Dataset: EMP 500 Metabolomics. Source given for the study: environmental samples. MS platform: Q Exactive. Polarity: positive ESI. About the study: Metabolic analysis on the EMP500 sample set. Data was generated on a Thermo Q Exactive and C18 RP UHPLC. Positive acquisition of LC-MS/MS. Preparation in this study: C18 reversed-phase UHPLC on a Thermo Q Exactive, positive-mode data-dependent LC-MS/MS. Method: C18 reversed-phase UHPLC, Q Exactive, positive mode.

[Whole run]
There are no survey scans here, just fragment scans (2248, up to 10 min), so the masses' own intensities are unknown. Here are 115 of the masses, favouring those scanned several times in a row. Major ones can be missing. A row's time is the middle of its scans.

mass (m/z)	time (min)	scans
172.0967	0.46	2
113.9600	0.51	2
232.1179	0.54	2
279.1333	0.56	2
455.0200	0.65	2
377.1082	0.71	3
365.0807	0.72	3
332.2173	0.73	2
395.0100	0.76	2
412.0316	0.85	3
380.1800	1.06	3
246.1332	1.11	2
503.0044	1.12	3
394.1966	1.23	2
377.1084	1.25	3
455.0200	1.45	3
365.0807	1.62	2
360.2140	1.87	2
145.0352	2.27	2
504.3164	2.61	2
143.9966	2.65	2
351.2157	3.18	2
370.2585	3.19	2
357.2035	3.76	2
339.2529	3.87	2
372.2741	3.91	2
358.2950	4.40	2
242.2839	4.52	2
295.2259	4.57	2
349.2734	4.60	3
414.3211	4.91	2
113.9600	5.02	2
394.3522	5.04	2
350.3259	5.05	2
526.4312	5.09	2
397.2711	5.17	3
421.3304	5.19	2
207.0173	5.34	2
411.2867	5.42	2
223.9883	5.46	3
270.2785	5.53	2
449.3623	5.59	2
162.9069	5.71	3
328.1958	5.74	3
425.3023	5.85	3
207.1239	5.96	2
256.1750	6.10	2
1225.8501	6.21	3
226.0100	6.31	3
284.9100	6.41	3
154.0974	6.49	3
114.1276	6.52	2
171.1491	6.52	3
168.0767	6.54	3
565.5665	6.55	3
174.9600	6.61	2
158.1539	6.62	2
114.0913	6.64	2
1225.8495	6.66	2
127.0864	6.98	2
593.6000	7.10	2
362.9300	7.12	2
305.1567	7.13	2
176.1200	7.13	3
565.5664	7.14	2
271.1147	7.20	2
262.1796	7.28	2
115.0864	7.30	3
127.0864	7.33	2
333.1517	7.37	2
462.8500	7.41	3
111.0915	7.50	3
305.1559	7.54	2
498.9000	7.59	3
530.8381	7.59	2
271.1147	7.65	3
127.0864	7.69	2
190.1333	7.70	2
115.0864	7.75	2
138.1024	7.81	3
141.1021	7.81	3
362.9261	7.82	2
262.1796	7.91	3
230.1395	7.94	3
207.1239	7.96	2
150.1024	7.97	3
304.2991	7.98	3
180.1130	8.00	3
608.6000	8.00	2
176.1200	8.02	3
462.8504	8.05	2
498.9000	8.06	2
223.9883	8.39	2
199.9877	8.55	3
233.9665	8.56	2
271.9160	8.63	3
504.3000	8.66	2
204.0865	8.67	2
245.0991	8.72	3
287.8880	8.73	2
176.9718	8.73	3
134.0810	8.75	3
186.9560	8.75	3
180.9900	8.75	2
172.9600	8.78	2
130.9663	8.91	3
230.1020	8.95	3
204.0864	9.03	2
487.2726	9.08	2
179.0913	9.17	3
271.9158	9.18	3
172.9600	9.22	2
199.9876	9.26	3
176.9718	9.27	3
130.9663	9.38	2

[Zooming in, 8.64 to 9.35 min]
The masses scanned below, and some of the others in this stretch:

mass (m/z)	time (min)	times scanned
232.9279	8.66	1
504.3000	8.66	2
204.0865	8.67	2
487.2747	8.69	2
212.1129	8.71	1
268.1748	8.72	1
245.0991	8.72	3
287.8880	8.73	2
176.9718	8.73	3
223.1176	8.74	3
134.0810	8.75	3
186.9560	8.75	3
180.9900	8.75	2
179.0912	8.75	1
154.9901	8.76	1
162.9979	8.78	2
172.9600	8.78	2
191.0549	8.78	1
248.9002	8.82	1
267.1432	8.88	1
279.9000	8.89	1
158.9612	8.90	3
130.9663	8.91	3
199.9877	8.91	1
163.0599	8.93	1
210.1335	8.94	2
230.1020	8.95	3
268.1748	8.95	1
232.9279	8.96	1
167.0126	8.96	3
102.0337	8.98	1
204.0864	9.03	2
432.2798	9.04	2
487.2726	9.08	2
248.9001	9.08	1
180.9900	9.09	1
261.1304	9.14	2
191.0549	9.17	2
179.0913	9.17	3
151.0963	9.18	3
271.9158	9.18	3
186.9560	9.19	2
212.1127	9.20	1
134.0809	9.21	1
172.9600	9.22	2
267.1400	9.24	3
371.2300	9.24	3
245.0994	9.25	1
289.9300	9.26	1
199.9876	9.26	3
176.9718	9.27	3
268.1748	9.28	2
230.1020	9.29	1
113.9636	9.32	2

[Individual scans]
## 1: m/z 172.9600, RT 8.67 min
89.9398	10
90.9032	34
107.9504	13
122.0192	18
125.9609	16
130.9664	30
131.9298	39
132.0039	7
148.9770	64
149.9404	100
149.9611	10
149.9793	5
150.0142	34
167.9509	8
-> Likely inorganic or metal-containing ion. Confidence 0.80.

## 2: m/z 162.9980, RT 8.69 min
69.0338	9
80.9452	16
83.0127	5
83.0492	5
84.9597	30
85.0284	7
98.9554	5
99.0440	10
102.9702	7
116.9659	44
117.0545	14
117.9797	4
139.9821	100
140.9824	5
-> Likely inorganic or metal-containing ion. This scan alone may not settle the call. Confidence 0.75.

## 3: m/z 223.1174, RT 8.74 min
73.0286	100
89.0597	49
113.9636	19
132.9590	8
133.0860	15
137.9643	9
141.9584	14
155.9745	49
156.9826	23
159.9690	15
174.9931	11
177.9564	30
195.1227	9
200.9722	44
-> [M+H]+ of C9H18O6; a weak lead is 2-[2-[2-(2-hydroxyethoxy)ethoxy]ethoxy]ethyl formate, O=COCCOCCOCCOCCO or something close to it. Much of the strong signal is not assigned to this ion.

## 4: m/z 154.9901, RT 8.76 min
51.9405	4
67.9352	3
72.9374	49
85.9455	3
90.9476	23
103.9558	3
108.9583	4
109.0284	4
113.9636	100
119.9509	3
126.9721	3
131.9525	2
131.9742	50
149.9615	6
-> Likely inorganic or metal-containing ion. Confidence 0.80.

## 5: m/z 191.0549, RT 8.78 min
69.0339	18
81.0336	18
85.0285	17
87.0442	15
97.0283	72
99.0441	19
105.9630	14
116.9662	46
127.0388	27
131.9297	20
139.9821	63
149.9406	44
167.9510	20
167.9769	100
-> Ion formula C7H11O6+; adduct and structure open. Much of the strong signal is not assigned to this ion.

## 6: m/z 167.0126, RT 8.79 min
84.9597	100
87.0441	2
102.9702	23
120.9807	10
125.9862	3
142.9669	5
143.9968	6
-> Likely inorganic or metal-containing ion. Confidence 0.80.

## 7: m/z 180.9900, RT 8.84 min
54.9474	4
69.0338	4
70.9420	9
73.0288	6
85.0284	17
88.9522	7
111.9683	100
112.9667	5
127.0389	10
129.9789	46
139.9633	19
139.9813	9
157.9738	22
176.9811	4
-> Likely inorganic or metal-containing ion. Confidence 0.80.

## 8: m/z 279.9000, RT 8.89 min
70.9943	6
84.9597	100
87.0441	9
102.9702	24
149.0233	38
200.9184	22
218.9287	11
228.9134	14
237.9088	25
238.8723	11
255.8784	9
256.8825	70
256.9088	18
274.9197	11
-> Likely inorganic or metal-containing ion. Confidence 0.80.

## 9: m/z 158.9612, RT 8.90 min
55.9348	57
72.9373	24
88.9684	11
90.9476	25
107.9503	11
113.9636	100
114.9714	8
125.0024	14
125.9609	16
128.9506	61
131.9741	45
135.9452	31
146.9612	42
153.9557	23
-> Likely inorganic or metal-containing ion. Confidence 0.80.

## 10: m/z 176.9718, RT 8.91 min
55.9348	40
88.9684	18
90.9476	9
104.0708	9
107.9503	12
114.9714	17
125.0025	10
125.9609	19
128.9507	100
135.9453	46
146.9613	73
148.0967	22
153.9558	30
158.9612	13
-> Likely inorganic or metal-containing ion. Confidence 0.80.

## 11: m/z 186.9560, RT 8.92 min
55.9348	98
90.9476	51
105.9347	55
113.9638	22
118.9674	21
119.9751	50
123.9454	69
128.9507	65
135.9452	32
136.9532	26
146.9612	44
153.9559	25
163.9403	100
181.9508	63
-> Likely inorganic or metal-containing ion. Confidence 0.80.

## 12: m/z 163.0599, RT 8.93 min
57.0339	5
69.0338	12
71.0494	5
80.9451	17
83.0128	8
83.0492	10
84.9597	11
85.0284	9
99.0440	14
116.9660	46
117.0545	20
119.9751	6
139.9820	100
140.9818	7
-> Ion formula C6H11O5+; adduct and structure open. Much of the strong signal is not assigned to this ion.

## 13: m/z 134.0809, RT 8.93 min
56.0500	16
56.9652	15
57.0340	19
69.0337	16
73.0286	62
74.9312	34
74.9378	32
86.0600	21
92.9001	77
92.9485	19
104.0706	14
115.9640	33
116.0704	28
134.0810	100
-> Ion formula C5H12NO3+; adduct and structure open.

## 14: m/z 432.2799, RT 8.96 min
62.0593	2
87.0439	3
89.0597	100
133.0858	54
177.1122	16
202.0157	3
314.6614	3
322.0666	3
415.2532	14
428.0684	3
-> Likely Nonaethylene glycol, OCCOCCOCCOCCOCCOCCOCCOCCOCCO (C18H38O10, [M+NH4]+). Confidence 0.87.
Structure candidates for C18H38O10 [M+NH4]+, most likely first: Nonaethylene glycol, OCCOCCOCCOCCOCCOCCOCCOCCOCCO, p=87%; not listed, p=13%
Peaks: 415.2532 C18H39O10+ loss of NH3; 177.1122 C8H17O4+ (*CCOCCOCCOCCO); 133.0858 C6H13O3+ (*CCOCCOCCO); 89.0597 C4H9O2+ (*CCOCCO)

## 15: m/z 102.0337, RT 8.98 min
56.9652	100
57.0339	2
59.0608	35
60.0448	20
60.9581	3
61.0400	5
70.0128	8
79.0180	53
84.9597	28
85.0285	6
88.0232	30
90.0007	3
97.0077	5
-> Unassigned.

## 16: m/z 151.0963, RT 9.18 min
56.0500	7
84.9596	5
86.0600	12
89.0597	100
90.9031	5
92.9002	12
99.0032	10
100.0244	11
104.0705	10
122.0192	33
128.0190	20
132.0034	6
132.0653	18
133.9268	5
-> [M+H]+ of C6H14O4; a weak lead is Triethylene glycol, OCCOCCOCCO or something close to it. Much of the strong signal is not assigned to this ion.

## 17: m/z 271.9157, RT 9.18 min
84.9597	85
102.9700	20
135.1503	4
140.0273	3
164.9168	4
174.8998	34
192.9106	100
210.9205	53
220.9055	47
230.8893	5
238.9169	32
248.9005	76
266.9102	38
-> Likely inorganic or metal-containing ion. Confidence 0.80.

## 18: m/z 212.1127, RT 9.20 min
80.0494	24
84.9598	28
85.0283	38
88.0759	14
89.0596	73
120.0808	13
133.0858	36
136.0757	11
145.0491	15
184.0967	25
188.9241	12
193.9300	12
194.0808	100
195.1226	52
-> Best ion formula, uncertain: C7H18NO6+. Much of the strong signal is not assigned to this ion.

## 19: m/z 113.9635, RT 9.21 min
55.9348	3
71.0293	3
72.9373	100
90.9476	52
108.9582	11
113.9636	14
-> Reads as iron adduct ion (FeC2H4NO+). Confidence 0.97.

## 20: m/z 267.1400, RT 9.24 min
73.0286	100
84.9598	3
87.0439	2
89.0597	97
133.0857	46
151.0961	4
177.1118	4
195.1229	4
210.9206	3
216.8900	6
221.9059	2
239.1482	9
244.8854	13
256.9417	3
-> By mass alone: 89.0597 C4H9O2+, 73.0286 C3H5O2+. Possible markers: 89.0597 (polyethylene glycol unit).

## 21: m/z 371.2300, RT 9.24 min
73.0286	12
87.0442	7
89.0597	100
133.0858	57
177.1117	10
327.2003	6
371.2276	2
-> [M+H]+ of C16H34O9; probably Octaethylene glycol, OCCOCCOCCOCCOCCOCCOCCOCCO or a near isomer. Confidence 0.77.
Structure candidates for C16H34O9 [M+H]+, most likely first: Octaethylene glycol, OCCOCCOCCOCCOCCOCCOCCOCCO, p=33%; not listed, p=67%
Peaks: 371.2276 C16H35O9+ precursor; 327.2003 C14H31O8+ loss of C2H4O; 177.1117 C8H17O4+; 133.0858 C6H13O3+; 89.0597 C4H9O2+; 87.0442 C4H7O2+; 73.0286 C3H5O2+

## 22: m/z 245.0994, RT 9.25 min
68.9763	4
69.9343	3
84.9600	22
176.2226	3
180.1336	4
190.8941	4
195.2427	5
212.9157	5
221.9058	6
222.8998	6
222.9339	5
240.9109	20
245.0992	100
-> Likely inorganic or metal-containing ion. This scan alone may not settle the call. Confidence 0.78.

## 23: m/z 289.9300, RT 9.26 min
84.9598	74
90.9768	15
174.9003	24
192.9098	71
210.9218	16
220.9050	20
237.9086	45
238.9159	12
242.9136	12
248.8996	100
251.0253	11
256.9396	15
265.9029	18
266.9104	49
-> Likely inorganic or metal-containing ion. Confidence 0.80.

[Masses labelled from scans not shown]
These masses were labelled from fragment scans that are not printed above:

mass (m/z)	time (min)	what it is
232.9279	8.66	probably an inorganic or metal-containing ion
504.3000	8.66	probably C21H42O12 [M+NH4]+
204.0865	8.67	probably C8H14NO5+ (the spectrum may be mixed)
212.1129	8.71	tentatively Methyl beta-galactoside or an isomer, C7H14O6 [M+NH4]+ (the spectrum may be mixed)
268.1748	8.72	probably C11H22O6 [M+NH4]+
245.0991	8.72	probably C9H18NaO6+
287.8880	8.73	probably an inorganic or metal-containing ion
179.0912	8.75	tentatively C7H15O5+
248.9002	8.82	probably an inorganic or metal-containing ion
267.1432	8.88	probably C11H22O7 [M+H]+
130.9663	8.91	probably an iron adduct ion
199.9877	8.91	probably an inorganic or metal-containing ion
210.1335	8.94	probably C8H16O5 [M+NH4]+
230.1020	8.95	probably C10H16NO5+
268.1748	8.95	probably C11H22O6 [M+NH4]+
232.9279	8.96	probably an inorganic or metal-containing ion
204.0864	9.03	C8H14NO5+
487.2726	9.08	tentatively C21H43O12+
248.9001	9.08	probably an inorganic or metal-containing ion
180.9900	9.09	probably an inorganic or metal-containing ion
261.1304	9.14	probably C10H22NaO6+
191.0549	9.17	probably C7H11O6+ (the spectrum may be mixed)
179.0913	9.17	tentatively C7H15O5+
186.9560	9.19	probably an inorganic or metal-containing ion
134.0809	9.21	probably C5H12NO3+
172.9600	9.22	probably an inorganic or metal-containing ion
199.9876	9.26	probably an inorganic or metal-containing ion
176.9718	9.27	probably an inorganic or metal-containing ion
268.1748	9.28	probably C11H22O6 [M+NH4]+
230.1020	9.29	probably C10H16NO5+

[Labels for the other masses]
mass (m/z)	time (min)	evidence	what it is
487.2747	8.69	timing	probably [M+H]+ of the molecule that gives 504.3000 (C21H42O12)
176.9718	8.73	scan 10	probably an inorganic or metal-containing ion
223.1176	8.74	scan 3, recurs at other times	tentatively 2-[2-[2-(2-hydroxyethoxy)ethoxy]ethoxy]ethyl formate or an isomer, C9H18O6 [M+H]+ (the spectrum may be mixed), usually a lab contaminant (perhaps background, or a peak's tail)
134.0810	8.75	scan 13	probably C5H12NO3+
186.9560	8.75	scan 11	probably an inorganic or metal-containing ion
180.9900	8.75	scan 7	probably an inorganic or metal-containing ion
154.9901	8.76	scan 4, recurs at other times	probably an inorganic or metal-containing ion (perhaps background, or a peak's tail)
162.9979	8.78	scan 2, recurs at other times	probably an inorganic or metal-containing ion (perhaps background, or a peak's tail)
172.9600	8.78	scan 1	probably an inorganic or metal-containing ion
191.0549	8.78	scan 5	probably C7H11O6+ (the spectrum may be mixed)
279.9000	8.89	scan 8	probably an inorganic or metal-containing ion
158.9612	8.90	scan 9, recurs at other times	probably an inorganic or metal-containing ion (perhaps background, or a peak's tail)
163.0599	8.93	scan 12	probably C6H11O5+ (the spectrum may be mixed)
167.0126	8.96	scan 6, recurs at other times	probably an inorganic or metal-containing ion (perhaps background, or a peak's tail)
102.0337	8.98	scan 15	unassigned
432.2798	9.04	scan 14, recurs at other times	likely Nonaethylene glycol, C18H38O10 [M+NH4]+, usually a lab contaminant (perhaps background, or a peak's tail)
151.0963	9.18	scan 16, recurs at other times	tentatively Triethylene glycol or an isomer, C6H14O4 [M+H]+ (the spectrum may be mixed), usually a lab contaminant (perhaps background, or a peak's tail)
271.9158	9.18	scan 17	probably an inorganic or metal-containing ion
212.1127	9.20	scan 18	tentatively C7H18NO6+ (the spectrum may be mixed)
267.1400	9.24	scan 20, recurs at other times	unassigned (perhaps background, or a peak's tail)
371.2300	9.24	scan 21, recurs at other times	likely Octaethylene glycol or an isomer, C16H34O9 [M+H]+, usually a lab contaminant (perhaps background, or a peak's tail)
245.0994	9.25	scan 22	probably an inorganic or metal-containing ion
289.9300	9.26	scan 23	probably an inorganic or metal-containing ion
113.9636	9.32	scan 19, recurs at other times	probably an iron adduct ion (perhaps background, or a peak's tail)

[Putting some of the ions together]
- At 8.66 min, 2 masses probably come from one molecule, C21H42O12: 504.3000 [M+NH4]+ and 487.2747 [M+H]+.